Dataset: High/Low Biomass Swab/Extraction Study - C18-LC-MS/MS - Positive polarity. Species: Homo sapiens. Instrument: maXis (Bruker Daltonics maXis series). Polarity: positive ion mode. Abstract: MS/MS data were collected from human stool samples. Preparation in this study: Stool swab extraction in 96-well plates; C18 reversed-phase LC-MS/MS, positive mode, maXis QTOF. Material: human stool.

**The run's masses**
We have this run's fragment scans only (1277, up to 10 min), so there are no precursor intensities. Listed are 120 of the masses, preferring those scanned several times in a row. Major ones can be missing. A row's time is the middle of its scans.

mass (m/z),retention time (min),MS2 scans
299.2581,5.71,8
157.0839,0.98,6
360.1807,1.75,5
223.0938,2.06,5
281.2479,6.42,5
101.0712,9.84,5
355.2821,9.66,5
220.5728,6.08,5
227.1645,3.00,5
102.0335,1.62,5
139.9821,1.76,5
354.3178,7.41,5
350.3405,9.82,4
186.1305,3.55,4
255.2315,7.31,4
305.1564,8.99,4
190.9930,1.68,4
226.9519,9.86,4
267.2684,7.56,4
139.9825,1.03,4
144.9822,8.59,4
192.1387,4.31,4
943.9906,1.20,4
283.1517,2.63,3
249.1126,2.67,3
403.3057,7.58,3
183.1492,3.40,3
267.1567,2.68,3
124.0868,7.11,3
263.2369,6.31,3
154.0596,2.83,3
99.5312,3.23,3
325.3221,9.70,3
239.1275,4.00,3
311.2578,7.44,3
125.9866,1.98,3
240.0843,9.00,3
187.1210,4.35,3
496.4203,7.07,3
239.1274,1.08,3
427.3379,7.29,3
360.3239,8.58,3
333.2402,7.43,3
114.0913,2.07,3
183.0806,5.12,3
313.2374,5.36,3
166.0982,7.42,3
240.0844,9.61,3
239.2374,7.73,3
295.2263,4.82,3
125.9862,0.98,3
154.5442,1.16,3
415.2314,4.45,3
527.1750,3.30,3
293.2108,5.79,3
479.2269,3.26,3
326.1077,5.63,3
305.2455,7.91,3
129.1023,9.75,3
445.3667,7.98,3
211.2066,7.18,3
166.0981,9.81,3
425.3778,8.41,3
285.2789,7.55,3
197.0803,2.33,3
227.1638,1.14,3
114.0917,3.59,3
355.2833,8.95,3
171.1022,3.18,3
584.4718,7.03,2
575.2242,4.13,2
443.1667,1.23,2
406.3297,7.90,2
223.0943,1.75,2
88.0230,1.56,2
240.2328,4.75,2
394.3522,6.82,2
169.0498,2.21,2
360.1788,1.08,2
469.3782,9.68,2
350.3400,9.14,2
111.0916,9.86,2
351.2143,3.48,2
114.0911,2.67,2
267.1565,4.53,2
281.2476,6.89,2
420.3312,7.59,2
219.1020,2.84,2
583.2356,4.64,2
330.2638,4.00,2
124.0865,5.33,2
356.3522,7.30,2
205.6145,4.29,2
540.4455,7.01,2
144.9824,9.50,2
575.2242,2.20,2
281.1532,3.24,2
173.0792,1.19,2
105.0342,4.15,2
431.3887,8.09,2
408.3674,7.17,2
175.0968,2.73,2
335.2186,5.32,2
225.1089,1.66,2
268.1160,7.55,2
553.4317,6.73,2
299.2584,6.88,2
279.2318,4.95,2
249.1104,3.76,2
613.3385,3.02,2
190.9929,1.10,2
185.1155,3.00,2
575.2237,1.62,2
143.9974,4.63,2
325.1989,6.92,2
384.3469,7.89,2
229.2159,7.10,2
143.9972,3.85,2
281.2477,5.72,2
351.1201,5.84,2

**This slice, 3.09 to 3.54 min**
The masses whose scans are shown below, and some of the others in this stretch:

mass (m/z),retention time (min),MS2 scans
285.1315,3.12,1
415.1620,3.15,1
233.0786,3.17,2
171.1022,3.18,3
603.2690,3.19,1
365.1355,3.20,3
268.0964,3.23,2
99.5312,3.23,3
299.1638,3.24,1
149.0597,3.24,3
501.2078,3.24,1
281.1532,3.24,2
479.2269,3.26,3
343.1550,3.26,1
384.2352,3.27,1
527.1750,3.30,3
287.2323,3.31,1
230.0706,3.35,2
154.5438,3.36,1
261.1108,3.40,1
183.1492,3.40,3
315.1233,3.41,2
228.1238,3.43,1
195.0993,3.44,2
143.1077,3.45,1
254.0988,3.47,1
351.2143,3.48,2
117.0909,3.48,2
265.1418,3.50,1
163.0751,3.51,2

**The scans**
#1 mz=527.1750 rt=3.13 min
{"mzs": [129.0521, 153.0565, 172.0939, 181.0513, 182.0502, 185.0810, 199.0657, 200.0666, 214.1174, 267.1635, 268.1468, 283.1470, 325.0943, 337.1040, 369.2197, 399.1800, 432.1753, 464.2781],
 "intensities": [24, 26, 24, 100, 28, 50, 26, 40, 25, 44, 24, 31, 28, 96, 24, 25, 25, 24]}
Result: Composition C24H31O13+; not identified further. This scan alone may not settle the call.

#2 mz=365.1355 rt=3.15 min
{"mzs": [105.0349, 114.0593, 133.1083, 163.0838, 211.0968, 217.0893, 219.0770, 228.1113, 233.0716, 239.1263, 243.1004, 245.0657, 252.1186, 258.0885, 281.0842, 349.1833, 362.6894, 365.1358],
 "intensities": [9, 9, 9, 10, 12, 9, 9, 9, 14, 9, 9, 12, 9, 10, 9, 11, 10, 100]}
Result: Composition C20H22NaO5+; not identified further. Another ion of the same compound would help confirm this.

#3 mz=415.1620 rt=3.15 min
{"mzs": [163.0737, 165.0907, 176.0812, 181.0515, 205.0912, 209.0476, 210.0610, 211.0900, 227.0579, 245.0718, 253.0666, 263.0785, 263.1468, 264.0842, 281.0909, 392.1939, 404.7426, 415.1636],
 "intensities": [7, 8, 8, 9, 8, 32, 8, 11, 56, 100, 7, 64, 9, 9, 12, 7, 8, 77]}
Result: No formula scored well. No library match.

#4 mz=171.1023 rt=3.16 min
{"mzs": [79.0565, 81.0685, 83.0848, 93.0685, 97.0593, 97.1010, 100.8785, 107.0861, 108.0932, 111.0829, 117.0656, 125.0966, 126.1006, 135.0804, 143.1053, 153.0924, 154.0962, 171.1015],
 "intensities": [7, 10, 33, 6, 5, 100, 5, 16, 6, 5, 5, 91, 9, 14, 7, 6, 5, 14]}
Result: Composition C9H15O3+; not identified further.
Peaks: 171.1015: precursor | 153.0924: C9H13O2+ (loss of H2O) | 143.1053: C8H15O2+ (loss of CO) | 135.0804: C9H11O+ (loss of 2 H2O) | 125.0966: C8H13O+ (loss of CH2O2) | 107.0861: C8H11+ (loss of CH2O2 + H2O) | 97.1010: C7H13+ (loss of C2H2O3) | 93.0685: C7H9+ (loss of C2H6O3) | 83.0848: C6H11+ (loss of C3H4O3) | 81.0685: C6H9+ (loss of C3H6O3)

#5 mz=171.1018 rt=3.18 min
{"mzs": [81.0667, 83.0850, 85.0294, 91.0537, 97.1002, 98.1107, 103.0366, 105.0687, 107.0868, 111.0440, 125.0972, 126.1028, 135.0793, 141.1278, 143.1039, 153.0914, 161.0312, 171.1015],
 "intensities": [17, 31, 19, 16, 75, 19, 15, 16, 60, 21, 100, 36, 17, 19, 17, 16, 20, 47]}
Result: Composition C9H15O3+; not identified further.
Peaks: 171.1015: precursor | 153.0914: C9H13O2+ (loss of H2O) | 135.0793: C9H11O+ (loss of 2 H2O) | 125.0972: C8H13O+ (loss of CH2O2) | 111.0440: C6H7O2+ (loss of C3H8O) | 107.0868: C8H11+ (loss of CH2O2 + H2O) | 105.0687: C8H9+ | 97.1002: C7H13+ (loss of C2H2O3) | 91.0537: C7H7+ | 85.0294: C4H5O2+ (loss of C5H10O) | 83.0850: C6H11+ (loss of C3H4O3)

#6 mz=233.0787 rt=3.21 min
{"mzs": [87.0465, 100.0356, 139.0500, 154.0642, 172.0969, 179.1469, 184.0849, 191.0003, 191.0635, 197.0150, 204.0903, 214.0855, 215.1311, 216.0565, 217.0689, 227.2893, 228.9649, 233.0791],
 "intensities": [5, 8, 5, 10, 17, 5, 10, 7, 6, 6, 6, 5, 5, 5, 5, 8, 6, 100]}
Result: Ion formula probably C11H14NaO4+. Another ion of the same compound would help confirm this.

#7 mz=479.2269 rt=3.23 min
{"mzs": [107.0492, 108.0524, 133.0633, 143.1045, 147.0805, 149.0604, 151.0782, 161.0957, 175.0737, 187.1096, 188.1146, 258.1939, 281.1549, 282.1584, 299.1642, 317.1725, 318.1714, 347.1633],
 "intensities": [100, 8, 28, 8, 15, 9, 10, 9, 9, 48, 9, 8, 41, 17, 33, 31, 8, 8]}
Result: Ion formula probably C25H35O9+. This scan alone may not settle the call.
Peaks: 347.1633: C23H23O3+ | 317.1725: C19H25O4+ | 299.1642: C19H23O3+ | 281.1549: C19H21O2+ | 161.0957: C11H13O+ | 149.0604: C9H9O2+ | 147.0805: C10H11O+ | 107.0492: C7H7O+
Structure candidates for C25H34O9 [M+H]+, most likely first: OCC1OC(OC(CCc2ccc(O)cc2)CC(O)CCc2ccc(O)cc2)C(O)C(O)C1O (0.24) | OCC1OC(OC(CCCCc2ccc(O)c(O)c2)CCc2ccc(O)cc2)C(O)C(O)C1O (0.03) | not listed (0.73)

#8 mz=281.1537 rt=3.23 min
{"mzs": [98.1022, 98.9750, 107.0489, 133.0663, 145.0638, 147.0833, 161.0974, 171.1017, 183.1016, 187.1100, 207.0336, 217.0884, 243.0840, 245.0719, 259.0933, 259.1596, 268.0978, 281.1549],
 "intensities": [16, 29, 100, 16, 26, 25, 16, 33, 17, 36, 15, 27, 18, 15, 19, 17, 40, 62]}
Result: Ion formula probably C19H21O2+. Much of the strong signal is not assigned to this ion.

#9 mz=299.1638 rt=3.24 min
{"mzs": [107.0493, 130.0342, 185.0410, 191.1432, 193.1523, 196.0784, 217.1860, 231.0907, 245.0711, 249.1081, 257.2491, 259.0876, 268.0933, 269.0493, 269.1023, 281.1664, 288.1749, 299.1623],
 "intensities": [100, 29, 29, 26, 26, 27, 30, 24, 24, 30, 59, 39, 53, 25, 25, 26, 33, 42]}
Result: Ion formula probably C19H23O3+. This scan alone may not settle the call. Much of the strong signal is not assigned to this ion.

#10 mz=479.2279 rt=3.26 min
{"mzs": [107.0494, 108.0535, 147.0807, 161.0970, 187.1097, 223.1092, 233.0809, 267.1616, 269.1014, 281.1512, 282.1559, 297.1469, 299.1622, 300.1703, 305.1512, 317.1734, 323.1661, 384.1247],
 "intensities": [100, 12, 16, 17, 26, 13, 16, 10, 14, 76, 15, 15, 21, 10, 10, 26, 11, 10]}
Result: Ion formula probably C25H35O9+.
Peaks: 317.1734: C19H25O4+ | 299.1622: C19H23O3+ | 297.1469: C19H21O3+ | 281.1512: C19H21O2+ | 269.1014: C13H17O6+ | 267.1616: C15H23O4+ | 233.0809: C13H13O4+ | 161.0970: C11H13O+ | 147.0807: C10H11O+ | 107.0494: C7H7O+
Structure candidates for C25H34O9 [M+H]+, most likely first: OCC1OC(OC(CCc2ccc(O)cc2)CC(O)CCc2ccc(O)cc2)C(O)C(O)C1O (0.20) | OCC1OC(OC(CCc2ccc(O)cc2)C(O)CCCc2ccc(O)cc2)C(O)C(O)C1O (0.06) | not listed (0.74)

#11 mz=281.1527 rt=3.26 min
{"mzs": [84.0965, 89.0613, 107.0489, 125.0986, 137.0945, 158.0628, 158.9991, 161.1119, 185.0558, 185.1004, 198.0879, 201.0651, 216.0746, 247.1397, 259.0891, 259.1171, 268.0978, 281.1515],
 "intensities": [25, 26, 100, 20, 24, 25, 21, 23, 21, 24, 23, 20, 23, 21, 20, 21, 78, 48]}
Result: Composition C19H21O2+; not identified further. This scan alone may not settle the call. Much of the strong signal is not assigned to this ion.

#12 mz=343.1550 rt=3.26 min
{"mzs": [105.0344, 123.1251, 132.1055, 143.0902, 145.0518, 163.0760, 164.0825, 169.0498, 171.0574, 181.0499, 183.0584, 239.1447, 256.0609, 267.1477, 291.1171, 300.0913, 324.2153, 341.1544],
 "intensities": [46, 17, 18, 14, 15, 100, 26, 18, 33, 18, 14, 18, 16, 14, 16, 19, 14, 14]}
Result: Ion C20H23O5+, likely [M+H]+ of C20H22O5; structure open. Much of the strong signal is not assigned to this ion.

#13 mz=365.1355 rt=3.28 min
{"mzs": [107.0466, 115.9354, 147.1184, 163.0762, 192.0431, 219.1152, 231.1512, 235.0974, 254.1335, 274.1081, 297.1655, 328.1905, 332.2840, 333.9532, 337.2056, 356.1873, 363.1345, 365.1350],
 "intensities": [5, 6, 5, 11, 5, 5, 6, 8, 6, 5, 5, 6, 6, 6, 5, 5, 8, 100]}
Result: Composition C20H22NaO5+; not identified further. Another ion of the same compound would help confirm this.

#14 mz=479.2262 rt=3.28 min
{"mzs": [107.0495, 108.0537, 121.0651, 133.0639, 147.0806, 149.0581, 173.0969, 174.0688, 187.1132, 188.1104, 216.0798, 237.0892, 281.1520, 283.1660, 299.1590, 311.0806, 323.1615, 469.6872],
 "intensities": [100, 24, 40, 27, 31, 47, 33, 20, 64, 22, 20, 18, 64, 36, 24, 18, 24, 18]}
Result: Ion formula probably C25H35O9+.
Peaks: 281.1520: C19H21O2+ | 237.0892: C16H13O2+ | 187.1132: C13H15O+ | 173.0969: C12H13O+ | 147.0806: C10H11O+ | 133.0639: C9H9O+ | 121.0651: C8H9O+ | 107.0495: C7H7O+
Structure candidates for C25H34O9 [M+H]+, most likely first: OCC1OC(OC(CCc2ccc(O)cc2)CC(O)CCc2ccc(O)cc2)C(O)C(O)C1O (0.20) | OCC1OC(OC(CCc2ccc(O)cc2)C(O)CCCc2ccc(O)cc2)C(O)C(O)C1O (0.05) | OCC1OC(OC(CCCCc2ccc(O)c(O)c2)CCc2ccc(O)cc2)C(O)C(O)C1O (0.04) | not listed (0.71)

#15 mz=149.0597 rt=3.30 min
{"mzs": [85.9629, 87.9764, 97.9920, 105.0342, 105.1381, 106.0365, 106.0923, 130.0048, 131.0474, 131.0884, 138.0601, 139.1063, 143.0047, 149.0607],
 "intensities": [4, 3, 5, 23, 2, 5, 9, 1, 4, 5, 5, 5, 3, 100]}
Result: Ion C9H9O2+, likely [M+H]+ of C9H8O2; structure open.

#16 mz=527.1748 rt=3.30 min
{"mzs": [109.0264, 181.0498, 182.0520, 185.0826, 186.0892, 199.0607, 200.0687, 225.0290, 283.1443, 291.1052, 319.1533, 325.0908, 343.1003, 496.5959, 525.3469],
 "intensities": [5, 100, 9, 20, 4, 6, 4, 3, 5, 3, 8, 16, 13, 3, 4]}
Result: Tentatively COc1cc(C(=O)OCC2OC(Oc3cc(OC)c(OC)c(OC)c3)C(O)C(O)C2O)cc(OC)c1O or a related isomer (C24H30O13, [M+H]+).
Peaks: 343.1003: C15H19O9+ | 325.0908: C15H17O8+ | 319.1533: C18H23O5+ | 199.0607: C9H11O5+ | 185.0826: C9H13O4+ | 181.0498: C9H9O4+
Structure candidates for C24H30O13 [M+H]+, most likely first: COc1cc(C(=O)OCC2OC(Oc3cc(OC)c(OC)c(OC)c3)C(O)C(O)C2O)cc(OC)c1O (0.12) | COc1cc(OC)c(OC2OC(COC(=O)c3cc(OC)c(O)c(OC)c3)C(O)C(O)C2O)c(OC)c1 (in silico) (0.04) | not listed (0.84)

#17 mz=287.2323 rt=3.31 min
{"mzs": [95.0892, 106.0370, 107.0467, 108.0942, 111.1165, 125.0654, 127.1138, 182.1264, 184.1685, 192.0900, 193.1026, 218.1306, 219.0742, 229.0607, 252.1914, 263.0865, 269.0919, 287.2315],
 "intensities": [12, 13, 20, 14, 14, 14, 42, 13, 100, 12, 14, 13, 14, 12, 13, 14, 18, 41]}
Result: [M+H]+ of C15H30N2O3; best candidate, uncertain: carboxymethyl-dimethyl-[3-(octanoylamino)propyl]azanium, CCCCCCCC(=O)NCCC[N+](C)(C)CC(=O)[O-]. Much of the strong signal is not assigned to this ion.

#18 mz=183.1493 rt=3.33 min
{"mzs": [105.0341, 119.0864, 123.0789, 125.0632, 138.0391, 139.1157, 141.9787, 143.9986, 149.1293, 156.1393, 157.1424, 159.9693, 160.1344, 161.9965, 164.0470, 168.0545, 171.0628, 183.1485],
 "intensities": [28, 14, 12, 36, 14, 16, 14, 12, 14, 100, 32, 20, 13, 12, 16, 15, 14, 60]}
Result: Composition C10H19N2O+; not identified further. This scan alone may not settle the call. Much of the strong signal is not assigned to this ion.

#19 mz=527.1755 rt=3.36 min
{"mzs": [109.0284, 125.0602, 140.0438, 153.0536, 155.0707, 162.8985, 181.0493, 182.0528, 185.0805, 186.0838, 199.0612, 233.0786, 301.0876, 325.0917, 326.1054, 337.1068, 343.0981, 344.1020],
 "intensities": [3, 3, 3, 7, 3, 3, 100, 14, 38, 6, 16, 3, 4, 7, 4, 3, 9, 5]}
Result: Tentatively COc1cc(C(=O)OCC2OC(Oc3cc(OC)c(OC)c(OC)c3)C(O)C(O)C2O)cc(OC)c1O or a related isomer (C24H30O13, [M+H]+).
Peaks: 325.0917: C15H17O8+ | 199.0612: C9H11O5+ | 185.0805: C9H13O4+ | 181.0493: C9H9O4+ | 153.0536: C8H9O3+
Structure candidates for C24H30O13 [M+H]+, most likely first: COc1cc(C(=O)OCC2OC(Oc3cc(OC)c(OC)c(OC)c3)C(O)C(O)C2O)cc(OC)c1O (0.12) | COc1cc(OC)c(OC2OC(COC(=O)c3cc(OC)c(O)c(OC)c3)C(O)C(O)C2O)c(OC)c1 (in silico) (0.04) | not listed (0.84)

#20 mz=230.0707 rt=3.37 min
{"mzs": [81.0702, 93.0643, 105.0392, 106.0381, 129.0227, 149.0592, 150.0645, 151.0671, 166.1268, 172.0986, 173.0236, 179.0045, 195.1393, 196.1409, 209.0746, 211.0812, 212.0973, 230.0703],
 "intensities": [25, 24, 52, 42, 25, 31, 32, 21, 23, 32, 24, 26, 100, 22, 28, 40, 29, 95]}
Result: Low-mass fragments fit 81.0702 C6H9+. No formula scored well. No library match.

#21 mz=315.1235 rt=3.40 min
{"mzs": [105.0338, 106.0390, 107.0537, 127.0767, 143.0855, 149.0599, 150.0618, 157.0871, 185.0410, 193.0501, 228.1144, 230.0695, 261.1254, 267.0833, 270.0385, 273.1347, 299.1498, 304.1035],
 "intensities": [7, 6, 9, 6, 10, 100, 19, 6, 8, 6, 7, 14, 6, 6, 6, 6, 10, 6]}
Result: Ion formula probably C18H19O5+.
Peaks: 193.0501: C10H9O4+ | 157.0871: C8H13O3+ | 149.0599: C9H9O2+ | 143.0855: C11H11+ | 127.0767: C7H11O2+ | 105.0338: C7H5O+

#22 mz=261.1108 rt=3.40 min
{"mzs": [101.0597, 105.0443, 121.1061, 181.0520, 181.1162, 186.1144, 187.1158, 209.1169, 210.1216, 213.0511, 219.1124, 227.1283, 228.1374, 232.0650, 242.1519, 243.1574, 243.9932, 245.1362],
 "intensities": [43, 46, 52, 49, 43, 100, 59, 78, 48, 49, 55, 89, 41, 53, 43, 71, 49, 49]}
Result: Ion formula probably C13H18NaO4+. Another ion of the same compound would help confirm this. Much of the strong signal is not assigned to this ion.

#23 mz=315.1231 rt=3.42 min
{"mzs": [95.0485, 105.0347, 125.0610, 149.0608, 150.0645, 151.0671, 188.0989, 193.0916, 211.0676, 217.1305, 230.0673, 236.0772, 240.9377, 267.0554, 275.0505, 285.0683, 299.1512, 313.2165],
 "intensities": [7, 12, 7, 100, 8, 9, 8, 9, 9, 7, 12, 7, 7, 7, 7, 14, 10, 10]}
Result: Ion formula probably C18H19O5+.
Peaks: 149.0608: C9H9O2+ | 125.0610: C7H9O2+ | 105.0347: C7H5O+ | 95.0485: C6H7O+
Structure candidates for C18H18O5 [M+H]+, most likely first: Diethylene glycol dibenzoate, O=C(OCCOCCOC(=O)c1ccccc1)c1ccccc1 (0.16) | not listed (0.84)

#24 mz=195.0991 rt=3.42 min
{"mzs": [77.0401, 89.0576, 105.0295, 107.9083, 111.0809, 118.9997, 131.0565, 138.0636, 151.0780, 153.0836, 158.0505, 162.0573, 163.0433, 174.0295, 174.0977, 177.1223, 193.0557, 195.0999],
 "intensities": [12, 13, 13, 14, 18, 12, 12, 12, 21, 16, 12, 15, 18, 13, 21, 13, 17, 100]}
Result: Composition C9H16NaO3+; not identified further. Another ion of the same compound would help confirm this.

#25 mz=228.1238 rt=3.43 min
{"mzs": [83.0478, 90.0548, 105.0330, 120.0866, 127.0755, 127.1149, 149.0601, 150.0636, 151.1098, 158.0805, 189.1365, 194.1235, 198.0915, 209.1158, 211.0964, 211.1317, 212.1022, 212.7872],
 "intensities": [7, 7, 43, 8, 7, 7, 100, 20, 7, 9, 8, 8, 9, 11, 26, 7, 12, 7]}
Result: Ion formula probably C11H18NO4+.
Peaks: 211.0964: C11H15O4+ (loss of NH3) | 158.0805: C7H12NO3+ (loss of C4H6O) | 149.0601: C9H9O2+ | 127.0755: C7H11O2+ | 105.0330: C7H5O+ | 90.0548: C3H8NO2+ | 83.0478: C5H7O+
Structure candidates for C11H14O4 [M+NH4]+, most likely first: 2-(2-Hydroxyethoxy)ethyl benzoate, O=C(OCCOCCO)c1ccccc1 (0.20) | not listed (0.80)

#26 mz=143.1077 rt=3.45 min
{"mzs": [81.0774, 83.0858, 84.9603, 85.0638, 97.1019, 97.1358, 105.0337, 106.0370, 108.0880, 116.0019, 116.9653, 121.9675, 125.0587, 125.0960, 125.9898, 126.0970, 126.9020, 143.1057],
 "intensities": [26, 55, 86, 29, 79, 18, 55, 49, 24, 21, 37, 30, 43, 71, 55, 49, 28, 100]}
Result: Composition C8H15O2+; not identified further. Much of the strong signal is not assigned to this ion.

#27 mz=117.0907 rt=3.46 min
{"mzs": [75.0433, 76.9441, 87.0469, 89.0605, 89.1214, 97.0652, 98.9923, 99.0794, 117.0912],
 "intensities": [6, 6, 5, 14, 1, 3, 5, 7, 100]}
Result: Ion C6H13O2+, likely [M+H]+ of C6H12O2; structure open.
Peaks: 117.0912: precursor | 99.0794: C6H11O+ (loss of H2O) | 89.0605: C4H9O2+ (loss of C2H4) | 75.0433: C3H7O2+ (loss of C3H6)
Structure candidates for C6H12O2 [M+H]+, most likely first: hexanoate, CCCCCC(=O)O (0.37) | 4-Methylvaleric acid, CC(C)CCC(=O)O (0.07) | 2-Methylvaleric Acid, CCCC(C)C(=O)O (0.04) | 2,2-dimethylbutyric acid, CCC(C)(C)C(=O)O (0.03) | 2-ethylbutyric acid, CCC(CC)C(=O)O (0.03) | not listed (0.46)

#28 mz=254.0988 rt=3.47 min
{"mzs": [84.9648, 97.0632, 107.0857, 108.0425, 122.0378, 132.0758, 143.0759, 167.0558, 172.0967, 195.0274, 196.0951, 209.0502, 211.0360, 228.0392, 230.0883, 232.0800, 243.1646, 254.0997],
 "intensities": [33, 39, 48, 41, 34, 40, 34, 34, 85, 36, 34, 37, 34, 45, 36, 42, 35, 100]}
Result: Ion formula probably C10H17NNaO5+. This scan alone may not settle the call. Much of the strong signal is not assigned to this ion.

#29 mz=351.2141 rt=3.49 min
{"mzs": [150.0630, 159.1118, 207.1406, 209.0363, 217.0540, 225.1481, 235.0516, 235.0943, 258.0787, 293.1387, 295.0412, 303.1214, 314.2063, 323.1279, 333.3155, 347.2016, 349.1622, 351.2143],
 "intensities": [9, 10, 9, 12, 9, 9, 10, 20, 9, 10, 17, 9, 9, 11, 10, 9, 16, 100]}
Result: Ion formula probably C18H32NaO5+. Another ion of the same compound would help confirm this.

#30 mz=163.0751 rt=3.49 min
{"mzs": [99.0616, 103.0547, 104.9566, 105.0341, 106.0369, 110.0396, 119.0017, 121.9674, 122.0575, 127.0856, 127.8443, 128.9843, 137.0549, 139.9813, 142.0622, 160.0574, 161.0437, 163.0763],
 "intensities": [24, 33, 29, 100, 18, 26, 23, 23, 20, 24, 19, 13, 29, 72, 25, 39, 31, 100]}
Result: Ion formula probably C10H11O2+. Much of the strong signal is not assigned to this ion.

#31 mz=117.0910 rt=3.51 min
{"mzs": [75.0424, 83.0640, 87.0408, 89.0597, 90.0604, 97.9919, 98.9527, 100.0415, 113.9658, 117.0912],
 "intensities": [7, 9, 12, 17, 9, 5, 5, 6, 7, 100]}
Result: Ion C6H13O2+, likely [M+H]+ of C6H12O2; structure open.

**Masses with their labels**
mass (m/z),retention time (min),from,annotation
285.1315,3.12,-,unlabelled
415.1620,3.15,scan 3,unlabelled
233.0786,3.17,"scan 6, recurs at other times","tentatively C11H14NaO4+ (perhaps background, or a peak's tail)"
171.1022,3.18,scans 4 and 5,C9H15O3+
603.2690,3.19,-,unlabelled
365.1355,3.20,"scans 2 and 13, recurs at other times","probably C20H22NaO5+ (perhaps background, or a peak's tail)"
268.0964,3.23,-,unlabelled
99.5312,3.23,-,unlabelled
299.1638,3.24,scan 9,tentatively C19H23O3+ (the spectrum may be mixed)
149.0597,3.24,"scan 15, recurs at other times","probably C9H8O2 [M+H]+ (perhaps background, or a peak's tail)"
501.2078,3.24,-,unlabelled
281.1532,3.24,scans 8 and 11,tentatively C19H21O2+ (the spectrum may be mixed)
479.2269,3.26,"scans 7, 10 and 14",tentatively C25H35O9+
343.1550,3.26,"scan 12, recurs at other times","probably C20H22O5 [M+H]+ (the spectrum may be mixed) (perhaps background, or a peak's tail)"
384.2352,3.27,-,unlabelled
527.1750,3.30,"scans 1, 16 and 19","tentatively COc1cc(C(=O)OCC2OC(Oc3cc(OC)c(OC)c(OC)c3)C(O)C(O)C2O)cc(OC)c1O or an isomer, C24H30O13 [M+H]+"
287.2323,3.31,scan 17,"tentatively carboxymethyl-dimethyl-[3-(octanoylamino)propyl]azanium, C15H30N2O3 [M+H]+ (the spectrum may be mixed), usually a lab contaminant"
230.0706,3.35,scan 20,unlabelled
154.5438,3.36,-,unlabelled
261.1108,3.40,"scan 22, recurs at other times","tentatively C13H18NaO4+ (the spectrum may be mixed) (perhaps background, or a peak's tail)"
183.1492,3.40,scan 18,probably C10H19N2O+ (the spectrum may be mixed)
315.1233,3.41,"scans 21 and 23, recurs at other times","tentatively C18H19O5+ (perhaps background, or a peak's tail)"
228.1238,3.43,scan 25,tentatively C11H18NO4+
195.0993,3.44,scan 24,probably C9H16NaO3+
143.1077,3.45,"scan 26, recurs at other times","probably C8H15O2+ (the spectrum may be mixed) (perhaps background, or a peak's tail)"
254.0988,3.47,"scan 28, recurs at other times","tentatively C10H17NNaO5+ (the spectrum may be mixed) (perhaps background, or a peak's tail)"
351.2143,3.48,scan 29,tentatively C18H32NaO5+
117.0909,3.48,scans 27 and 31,probably C6H12O2 [M+H]+
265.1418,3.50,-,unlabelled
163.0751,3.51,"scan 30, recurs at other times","tentatively C10H11O2+ (the spectrum may be mixed) (perhaps background, or a peak's tail)"